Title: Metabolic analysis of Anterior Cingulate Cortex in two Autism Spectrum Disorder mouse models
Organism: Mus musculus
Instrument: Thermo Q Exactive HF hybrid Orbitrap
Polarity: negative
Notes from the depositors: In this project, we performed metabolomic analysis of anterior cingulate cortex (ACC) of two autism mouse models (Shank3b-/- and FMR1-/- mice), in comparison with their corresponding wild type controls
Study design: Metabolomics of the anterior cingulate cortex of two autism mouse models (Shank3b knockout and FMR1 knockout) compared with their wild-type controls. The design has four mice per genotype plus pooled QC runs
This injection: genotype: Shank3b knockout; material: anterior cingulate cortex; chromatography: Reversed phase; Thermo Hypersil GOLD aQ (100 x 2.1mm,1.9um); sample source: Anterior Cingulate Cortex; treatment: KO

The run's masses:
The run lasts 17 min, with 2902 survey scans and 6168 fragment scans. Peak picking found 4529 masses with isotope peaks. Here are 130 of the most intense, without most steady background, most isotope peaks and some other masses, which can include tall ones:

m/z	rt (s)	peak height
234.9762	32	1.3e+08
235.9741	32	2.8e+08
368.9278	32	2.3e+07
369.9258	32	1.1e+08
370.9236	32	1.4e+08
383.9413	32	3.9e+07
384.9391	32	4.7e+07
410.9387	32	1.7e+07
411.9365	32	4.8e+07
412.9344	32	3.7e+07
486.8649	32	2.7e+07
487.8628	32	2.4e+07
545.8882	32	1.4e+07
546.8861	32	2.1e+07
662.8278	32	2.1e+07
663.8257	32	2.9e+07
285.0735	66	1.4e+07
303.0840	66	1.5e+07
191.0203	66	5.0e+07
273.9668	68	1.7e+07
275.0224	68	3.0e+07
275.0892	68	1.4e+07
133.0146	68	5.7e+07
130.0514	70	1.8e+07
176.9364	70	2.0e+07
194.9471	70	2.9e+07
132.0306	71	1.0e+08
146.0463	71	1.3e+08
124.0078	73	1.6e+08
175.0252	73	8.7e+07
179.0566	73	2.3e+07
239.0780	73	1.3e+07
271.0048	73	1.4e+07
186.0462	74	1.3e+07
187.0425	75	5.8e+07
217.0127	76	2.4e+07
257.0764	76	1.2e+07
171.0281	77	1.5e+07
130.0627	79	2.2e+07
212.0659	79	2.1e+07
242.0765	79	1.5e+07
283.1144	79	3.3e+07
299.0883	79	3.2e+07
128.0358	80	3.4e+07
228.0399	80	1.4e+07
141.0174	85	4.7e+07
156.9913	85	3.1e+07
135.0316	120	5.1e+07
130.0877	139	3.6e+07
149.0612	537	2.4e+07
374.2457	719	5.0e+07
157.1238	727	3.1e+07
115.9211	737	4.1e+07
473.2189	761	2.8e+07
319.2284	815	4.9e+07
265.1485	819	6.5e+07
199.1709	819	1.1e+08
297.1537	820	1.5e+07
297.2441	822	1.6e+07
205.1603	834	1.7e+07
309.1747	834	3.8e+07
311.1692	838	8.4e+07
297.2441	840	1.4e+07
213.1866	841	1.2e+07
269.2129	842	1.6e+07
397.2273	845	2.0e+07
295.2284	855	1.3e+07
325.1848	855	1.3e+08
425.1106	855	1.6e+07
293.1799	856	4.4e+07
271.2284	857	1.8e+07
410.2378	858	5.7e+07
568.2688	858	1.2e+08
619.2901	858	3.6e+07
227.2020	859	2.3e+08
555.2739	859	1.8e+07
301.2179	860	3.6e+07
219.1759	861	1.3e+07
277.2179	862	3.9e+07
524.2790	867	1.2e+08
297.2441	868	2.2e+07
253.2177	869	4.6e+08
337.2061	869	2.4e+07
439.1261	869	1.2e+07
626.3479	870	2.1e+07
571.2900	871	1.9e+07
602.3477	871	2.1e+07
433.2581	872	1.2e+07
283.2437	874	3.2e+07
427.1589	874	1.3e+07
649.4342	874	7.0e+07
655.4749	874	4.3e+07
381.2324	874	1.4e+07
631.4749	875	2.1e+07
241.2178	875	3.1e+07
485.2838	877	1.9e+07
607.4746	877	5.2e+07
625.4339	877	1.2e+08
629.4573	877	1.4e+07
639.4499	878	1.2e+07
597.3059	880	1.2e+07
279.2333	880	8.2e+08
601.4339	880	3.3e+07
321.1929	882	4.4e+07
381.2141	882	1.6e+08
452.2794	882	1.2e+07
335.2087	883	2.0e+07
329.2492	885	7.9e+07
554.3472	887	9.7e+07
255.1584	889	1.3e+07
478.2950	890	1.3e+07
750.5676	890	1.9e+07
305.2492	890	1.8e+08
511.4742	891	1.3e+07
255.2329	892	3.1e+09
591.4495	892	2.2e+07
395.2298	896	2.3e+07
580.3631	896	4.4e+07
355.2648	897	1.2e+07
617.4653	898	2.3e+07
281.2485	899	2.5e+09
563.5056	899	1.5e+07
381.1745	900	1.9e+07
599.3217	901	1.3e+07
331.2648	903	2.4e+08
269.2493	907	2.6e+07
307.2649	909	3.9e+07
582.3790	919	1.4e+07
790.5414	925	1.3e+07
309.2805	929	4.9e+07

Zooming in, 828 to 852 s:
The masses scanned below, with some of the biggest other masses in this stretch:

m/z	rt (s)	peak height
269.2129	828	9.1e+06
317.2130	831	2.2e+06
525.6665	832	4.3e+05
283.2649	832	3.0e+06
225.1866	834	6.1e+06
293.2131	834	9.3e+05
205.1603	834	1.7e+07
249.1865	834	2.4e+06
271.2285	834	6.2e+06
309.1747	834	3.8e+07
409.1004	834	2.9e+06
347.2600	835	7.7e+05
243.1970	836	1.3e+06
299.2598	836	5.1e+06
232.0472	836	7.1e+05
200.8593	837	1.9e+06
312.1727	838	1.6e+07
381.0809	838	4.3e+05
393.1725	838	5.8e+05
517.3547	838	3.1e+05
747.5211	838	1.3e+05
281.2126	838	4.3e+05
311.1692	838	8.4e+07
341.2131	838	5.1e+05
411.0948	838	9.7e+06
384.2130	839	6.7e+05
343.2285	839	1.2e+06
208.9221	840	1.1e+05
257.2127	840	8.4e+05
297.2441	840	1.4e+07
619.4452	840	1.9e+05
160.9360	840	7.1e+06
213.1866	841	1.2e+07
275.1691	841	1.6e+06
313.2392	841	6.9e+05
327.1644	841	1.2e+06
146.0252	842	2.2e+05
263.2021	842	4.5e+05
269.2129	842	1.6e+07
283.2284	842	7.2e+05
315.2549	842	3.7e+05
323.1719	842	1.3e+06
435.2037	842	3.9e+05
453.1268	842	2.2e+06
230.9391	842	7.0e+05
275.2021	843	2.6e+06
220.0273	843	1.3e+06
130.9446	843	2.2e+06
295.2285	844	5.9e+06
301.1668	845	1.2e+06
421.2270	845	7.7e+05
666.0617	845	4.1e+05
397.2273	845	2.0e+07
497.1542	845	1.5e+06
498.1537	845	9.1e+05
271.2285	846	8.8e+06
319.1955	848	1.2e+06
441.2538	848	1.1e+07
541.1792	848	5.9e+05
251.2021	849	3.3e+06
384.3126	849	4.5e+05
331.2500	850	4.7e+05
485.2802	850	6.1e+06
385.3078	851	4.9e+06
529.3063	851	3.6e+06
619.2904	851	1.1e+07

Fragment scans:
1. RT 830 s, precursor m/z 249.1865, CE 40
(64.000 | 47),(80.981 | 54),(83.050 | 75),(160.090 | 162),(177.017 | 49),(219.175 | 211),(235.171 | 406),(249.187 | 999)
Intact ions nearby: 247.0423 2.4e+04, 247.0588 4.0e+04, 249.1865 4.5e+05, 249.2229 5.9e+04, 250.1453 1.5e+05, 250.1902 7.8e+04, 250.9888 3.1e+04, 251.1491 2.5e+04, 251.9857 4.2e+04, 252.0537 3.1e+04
Likely formula C16H26O2 ([M-H]-, ion C16H25O2-). Confidence 0.97.
Chance of each structure for C16H26O2 [M-H]-: 2,6-ditert-butyl-4-(methoxymethyl)phenol, COCc1cc(C(C)(C)C)c(O)c(C(C)(C)C)c1 (0.23); 4-(methoxymethyl)-2,6-bis(2-methylpropyl)phenol, COCc1cc(CC(C)C)c(O)c(CC(C)C)c1 (0.06); Cc1cc(C(C)(C)CC(C)(C)C)cc(CO)c1O (0.06); 2,6-di(butan-2-yl)-4-(methoxymethyl)phenol, CCC(C)c1cc(COC)cc(C(C)CC)c1O (0.04); not listed (0.61)
Peak assignments: 249.187: C16H25O2- precursor; 235.171: C15H23O2- (loss of CH2); 219.175: C15H23O- (loss of CH2O); 160.090: C11H12O-•; 83.050: C5H7O-

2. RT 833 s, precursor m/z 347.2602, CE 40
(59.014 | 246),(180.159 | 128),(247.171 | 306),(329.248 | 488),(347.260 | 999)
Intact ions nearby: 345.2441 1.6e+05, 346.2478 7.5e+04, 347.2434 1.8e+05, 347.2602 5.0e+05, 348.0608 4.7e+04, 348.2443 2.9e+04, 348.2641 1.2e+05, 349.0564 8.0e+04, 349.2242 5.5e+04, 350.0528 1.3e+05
Likely formula C22H36O3 ([M-H]-, ion C22H35O3-).

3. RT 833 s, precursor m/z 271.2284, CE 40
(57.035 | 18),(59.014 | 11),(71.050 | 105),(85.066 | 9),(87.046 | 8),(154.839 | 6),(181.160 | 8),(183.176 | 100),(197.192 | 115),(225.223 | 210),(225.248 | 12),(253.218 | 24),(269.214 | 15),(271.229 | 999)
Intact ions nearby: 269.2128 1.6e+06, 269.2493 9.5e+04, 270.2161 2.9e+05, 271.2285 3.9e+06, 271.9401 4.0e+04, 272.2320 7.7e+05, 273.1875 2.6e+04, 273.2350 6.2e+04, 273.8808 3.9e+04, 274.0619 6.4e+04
Composition C16H31O3-; not identified further. Confidence 1.00.
Peak assignments: 271.229: C16H31O3- precursor; 253.218: C16H29O2- (loss of H2O); 225.223: C15H29O- (loss of CH2O2); 197.192: C13H25O- (loss of C3H6O2); 183.176: C12H23O- (loss of C4H8O2); 181.160: C12H21O- (loss of C4H10O2); 85.066: C5H9O-; 71.050: C4H7O-; 59.014: C2H3O2-; 57.035: C3H5O-

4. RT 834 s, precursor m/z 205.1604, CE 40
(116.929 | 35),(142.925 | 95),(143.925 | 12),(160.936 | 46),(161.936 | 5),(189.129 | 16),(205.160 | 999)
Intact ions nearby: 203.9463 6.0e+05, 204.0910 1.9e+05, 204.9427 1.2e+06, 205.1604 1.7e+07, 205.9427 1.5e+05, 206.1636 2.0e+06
Best ion formula, uncertain: C14H21O-.

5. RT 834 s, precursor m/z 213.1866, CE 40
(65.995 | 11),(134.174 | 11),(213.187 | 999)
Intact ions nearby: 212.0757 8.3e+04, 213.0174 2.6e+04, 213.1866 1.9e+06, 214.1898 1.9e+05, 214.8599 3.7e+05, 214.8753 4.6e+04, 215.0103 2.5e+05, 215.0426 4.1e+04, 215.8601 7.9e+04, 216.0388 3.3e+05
Best ion formula, uncertain: C13H25O2-. A better scan would help confirm this.

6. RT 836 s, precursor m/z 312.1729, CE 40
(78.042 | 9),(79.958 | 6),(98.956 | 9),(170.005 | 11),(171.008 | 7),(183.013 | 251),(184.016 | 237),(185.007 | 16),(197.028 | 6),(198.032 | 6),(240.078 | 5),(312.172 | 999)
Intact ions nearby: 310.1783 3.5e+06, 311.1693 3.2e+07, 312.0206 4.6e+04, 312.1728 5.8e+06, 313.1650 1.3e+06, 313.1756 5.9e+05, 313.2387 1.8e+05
Likely formula C17H28O3S ([M-H]-, ion C17H27O3S-). Confidence 0.93. Class: Benzene and substituted derivatives. The selected precursor is its M+1 isotope peak.

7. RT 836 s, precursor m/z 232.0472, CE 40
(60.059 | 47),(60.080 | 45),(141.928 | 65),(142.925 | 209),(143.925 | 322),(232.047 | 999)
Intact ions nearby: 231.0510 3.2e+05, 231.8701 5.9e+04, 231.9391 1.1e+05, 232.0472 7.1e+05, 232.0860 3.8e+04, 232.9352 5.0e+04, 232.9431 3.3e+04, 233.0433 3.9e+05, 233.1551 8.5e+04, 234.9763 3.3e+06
Reads as inorganic or metal-containing ion. A better scan would help confirm this. Confidence 0.78.

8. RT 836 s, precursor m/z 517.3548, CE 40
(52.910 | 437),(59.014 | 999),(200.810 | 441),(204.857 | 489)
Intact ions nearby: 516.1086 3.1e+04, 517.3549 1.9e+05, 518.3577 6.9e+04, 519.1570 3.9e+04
Best ion formula, uncertain: C31H49O6-. Much of the strong signal is not assigned to this ion.

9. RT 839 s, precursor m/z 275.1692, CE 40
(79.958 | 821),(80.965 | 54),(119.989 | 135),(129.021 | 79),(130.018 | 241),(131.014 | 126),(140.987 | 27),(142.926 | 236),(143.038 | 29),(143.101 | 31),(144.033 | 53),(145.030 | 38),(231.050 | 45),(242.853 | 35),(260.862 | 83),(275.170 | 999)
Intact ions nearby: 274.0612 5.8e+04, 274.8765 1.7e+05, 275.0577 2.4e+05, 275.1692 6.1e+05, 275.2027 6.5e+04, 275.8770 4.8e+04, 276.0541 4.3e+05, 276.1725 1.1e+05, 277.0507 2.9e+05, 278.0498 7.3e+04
[M-H]- of C14H28O3S; a weak lead is tetradec-1-ene-1-sulfonic acid, CCCCCCCCCCCCC=CS(=O)(=O)O or something close to it. Confidence 0.63.
Peak assignments: 275.170: C14H27O3S- precursor; 80.965: HO3S-

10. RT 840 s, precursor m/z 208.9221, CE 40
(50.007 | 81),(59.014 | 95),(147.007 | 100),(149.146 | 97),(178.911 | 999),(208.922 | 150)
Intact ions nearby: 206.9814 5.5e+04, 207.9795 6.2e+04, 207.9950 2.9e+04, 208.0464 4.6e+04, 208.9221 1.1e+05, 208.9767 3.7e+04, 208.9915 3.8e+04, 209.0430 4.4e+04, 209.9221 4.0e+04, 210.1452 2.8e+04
Mass differences fit CH2O to 178.911. The spectrum may be mixed.

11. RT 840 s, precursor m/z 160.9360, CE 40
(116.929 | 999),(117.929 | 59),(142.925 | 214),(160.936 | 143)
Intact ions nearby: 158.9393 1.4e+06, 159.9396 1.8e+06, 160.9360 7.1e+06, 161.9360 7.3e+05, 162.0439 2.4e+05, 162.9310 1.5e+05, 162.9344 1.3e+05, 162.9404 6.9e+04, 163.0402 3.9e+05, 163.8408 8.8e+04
Reads as inorganic or metal-containing ion. Confidence 0.80.

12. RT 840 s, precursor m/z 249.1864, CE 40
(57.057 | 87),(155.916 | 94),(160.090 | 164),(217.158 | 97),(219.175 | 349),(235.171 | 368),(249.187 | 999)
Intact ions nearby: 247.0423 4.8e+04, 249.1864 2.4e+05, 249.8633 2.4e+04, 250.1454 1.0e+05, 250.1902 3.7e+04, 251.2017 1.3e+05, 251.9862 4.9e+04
Likely formula C16H26O2 ([M-H]-, ion C16H25O2-). Confidence 0.98.
Chance of each structure for C16H26O2 [M-H]-: 2,6-ditert-butyl-4-(methoxymethyl)phenol, COCc1cc(C(C)(C)C)c(O)c(C(C)(C)C)c1 (0.24); 4-(methoxymethyl)-2,6-bis(2-methylpropyl)phenol, COCc1cc(CC(C)C)c(O)c(CC(C)C)c1 (0.06); Cc1cc(C(C)(C)CC(C)(C)C)cc(CO)c1O (0.06); 2,6-di(butan-2-yl)-4-(methoxymethyl)phenol, CCC(C)c1cc(COC)cc(C(C)CC)c1O (0.04); not listed (0.60)
Peak assignments: 249.187: C16H25O2- precursor; 235.171: C15H23O2- (loss of CH2); 219.175: C15H23O- (loss of CH2O); 160.090: C11H12O-•

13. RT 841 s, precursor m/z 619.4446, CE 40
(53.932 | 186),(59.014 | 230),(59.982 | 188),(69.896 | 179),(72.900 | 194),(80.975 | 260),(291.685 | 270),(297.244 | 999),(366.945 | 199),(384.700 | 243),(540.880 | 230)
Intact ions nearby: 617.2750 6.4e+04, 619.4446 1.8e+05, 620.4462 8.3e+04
Tentative formulas, best first: C33H63O10-, score 0.15.

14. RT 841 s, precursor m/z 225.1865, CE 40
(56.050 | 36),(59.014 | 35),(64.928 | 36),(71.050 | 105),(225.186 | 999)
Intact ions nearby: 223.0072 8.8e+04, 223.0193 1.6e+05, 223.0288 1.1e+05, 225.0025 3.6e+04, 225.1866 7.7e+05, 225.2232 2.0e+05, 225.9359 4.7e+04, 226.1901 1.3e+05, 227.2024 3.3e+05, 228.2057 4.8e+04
Likely formula C14H26O2 ([M-H]-, ion C14H25O2-). Confidence 0.78.
Peak assignments: 225.186: C14H25O2- precursor; 71.050: C4H7O-; 59.014: C2H3O2-

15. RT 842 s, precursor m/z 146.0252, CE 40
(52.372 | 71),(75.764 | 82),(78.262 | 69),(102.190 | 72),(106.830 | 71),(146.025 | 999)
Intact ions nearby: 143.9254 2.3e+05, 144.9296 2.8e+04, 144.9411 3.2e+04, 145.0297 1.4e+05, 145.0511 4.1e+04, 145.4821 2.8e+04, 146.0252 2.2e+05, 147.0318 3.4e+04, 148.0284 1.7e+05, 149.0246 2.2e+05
Best ion formula, uncertain: C8H4NO2-. A better scan would help confirm this.

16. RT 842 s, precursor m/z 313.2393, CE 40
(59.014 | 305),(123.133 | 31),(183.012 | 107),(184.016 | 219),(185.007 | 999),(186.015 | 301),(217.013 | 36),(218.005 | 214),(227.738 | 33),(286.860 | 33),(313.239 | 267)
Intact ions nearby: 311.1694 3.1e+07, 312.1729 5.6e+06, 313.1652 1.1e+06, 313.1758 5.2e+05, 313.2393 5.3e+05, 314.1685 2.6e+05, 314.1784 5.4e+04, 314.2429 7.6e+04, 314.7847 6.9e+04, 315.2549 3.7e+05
Best ion formula, uncertain: C18H33O4-. The spectrum may be mixed.

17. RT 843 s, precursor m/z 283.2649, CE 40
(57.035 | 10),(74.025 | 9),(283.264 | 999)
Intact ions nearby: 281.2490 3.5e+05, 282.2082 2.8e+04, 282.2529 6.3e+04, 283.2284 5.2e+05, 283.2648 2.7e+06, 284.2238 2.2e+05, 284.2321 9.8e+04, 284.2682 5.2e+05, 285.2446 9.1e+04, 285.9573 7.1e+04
Likely formula C18H36O2 ([M-H]-, ion C18H35O2-). A better scan would help confirm this. Confidence 0.72.
Chance of each structure for C18H36O2 [M-H]-: Palmityl acetate, CCCCCCCCCCCCCCCCOC(C)=O (0.28); 13-methylpentadecyl acetate, CCC(C)CCCCCCCCCCCCOC(C)=O (0.03); not listed (0.69)
Peak assignments: 283.264: C18H35O2- precursor; 57.035: C3H5O-

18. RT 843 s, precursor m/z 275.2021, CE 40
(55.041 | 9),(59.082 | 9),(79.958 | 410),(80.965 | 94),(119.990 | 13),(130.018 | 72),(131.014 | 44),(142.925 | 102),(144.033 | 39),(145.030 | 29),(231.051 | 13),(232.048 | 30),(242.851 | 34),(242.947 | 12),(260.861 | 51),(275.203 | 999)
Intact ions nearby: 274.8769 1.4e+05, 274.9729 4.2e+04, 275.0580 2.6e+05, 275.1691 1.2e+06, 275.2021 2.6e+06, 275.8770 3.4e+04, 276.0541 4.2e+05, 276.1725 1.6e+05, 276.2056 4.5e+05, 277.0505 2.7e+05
Best ion formula, uncertain: C18H27O2-. Another ion of the same compound would help confirm this.

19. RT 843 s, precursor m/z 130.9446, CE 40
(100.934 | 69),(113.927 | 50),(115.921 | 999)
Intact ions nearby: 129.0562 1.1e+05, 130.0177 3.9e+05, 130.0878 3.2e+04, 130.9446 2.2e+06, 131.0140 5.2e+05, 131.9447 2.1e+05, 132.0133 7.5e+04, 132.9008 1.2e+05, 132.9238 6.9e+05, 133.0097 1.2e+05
Reads as inorganic or metal-containing ion. Confidence 0.80.

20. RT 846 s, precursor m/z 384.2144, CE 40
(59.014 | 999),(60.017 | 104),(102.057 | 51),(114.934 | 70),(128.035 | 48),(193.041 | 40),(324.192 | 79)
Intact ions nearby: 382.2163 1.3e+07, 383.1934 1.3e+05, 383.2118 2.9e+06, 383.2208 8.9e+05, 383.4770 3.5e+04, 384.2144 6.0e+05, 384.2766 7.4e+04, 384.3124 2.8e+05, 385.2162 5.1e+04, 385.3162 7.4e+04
Tentative formulas, best first: C18H30N3O6-, score 0.18.

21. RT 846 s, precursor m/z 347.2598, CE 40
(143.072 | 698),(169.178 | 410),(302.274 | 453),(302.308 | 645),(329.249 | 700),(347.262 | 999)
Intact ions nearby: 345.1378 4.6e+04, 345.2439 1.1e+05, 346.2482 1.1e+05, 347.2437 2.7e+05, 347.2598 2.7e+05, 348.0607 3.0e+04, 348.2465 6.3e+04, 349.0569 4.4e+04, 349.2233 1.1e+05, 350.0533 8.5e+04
Tentatively the lipid FA 22:4;O (C22H36O3, [M-H]-).

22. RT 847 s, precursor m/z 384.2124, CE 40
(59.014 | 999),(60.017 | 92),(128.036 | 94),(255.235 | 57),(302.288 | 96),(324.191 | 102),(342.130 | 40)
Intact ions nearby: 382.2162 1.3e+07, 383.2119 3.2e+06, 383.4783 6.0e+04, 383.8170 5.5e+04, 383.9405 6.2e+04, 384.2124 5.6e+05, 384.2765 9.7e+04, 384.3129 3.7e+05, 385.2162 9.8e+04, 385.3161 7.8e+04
No confident match or formula. The spectrum may be mixed.

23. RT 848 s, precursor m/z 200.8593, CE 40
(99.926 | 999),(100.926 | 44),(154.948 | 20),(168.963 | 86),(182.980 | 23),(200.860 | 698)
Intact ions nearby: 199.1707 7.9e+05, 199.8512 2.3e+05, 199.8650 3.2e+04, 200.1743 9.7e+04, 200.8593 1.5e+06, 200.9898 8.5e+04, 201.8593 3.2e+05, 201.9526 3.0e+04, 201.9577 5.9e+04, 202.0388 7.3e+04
Reads as inorganic or metal-containing ion. Confidence 0.80.

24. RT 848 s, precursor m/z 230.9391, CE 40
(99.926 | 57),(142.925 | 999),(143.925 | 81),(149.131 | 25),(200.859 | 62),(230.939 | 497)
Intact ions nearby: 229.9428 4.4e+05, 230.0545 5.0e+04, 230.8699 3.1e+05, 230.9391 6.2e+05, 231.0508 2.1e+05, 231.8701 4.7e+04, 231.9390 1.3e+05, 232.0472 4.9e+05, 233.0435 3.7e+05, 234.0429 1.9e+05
Reads as inorganic or metal-containing ion. Confidence 0.80.

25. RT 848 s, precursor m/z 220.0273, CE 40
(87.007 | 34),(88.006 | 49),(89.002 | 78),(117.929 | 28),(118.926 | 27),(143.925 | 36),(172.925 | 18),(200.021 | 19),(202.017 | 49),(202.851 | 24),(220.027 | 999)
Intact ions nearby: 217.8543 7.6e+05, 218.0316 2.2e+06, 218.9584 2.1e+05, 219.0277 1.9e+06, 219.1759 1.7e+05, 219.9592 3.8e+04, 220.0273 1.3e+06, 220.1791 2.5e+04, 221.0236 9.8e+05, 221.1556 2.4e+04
Mass differences fit H2O to 202.017, HF to 200.021.

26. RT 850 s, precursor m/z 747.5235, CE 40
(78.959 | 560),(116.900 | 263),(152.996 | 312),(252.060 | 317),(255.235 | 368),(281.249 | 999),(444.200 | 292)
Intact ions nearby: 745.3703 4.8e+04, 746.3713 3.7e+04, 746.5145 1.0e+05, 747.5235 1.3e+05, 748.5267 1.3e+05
Fragments are those of a phosphatidylglycerol (or its isomer BMP). Mass fits PG 16:0_18:1, C40H77O10P, as [M-H]-. Chain lengths come from the fragments; sn-positions and double-bond positions are open.
Peak assignments: 281.249: C18H33O2-; 255.235: C16H31O2-; 152.996: C3H6O5P-; 78.959: O3P-

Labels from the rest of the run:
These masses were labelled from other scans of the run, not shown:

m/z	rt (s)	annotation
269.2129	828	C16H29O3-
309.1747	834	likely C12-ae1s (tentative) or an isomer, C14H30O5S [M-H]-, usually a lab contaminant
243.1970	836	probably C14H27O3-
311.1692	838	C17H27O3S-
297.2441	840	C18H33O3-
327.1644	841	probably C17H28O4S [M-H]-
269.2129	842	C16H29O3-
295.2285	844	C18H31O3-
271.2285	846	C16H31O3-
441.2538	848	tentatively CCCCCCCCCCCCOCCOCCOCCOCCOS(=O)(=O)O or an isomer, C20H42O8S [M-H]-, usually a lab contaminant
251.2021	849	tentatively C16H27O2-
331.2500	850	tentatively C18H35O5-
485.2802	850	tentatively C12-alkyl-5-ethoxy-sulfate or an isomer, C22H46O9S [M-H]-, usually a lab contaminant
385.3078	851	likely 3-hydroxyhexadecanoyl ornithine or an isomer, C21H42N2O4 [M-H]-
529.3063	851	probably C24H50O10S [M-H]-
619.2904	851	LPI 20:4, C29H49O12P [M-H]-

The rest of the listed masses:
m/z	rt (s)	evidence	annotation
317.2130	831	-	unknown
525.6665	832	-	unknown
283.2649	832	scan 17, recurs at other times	probably C18H36O2 [M-H]- (perhaps background, or a peak's tail)
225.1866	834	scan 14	probably C14H26O2 [M-H]-
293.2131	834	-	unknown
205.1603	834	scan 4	tentatively C14H21O-
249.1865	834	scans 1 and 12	probably C16H26O2 [M-H]-
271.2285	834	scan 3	C16H31O3-
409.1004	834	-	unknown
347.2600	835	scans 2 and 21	tentatively FA 22:4;O, C22H36O3 [M-H]-
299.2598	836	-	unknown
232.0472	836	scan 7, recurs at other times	probably an inorganic or metal-containing ion (perhaps background, or a peak's tail)
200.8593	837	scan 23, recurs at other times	probably an inorganic or metal-containing ion (perhaps background, or a peak's tail)
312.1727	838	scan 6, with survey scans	probably an isotope peak of 311.1692
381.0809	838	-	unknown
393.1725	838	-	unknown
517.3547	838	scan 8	tentatively C31H49O6- (the spectrum may be mixed)
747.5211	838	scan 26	PG 16:0_18:1 or its isomer BMP, C40H77O10P [M-H]-
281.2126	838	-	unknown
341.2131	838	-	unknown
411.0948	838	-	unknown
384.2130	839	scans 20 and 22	unknown
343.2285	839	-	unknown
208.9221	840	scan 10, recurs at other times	unknown (perhaps background, or a peak's tail)
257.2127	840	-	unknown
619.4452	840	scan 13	unknown
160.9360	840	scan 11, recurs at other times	probably an inorganic or metal-containing ion (perhaps background, or a peak's tail)
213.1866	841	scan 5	tentatively C13H25O2-
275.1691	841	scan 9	tentatively tetradec-1-ene-1-sulfonic acid or an isomer, C14H28O3S [M-H]-, usually a lab contaminant
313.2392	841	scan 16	tentatively C18H33O4- (the spectrum may be mixed)
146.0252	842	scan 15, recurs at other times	tentatively C8H4NO2- (perhaps background, or a peak's tail)
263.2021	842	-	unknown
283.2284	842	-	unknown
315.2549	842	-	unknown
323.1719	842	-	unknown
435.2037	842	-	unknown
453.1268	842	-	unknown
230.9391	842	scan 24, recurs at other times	probably an inorganic or metal-containing ion (perhaps background, or a peak's tail)
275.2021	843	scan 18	tentatively C18H27O2-
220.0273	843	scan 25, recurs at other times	unknown (perhaps background, or a peak's tail)
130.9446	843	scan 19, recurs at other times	probably an inorganic or metal-containing ion (perhaps background, or a peak's tail)
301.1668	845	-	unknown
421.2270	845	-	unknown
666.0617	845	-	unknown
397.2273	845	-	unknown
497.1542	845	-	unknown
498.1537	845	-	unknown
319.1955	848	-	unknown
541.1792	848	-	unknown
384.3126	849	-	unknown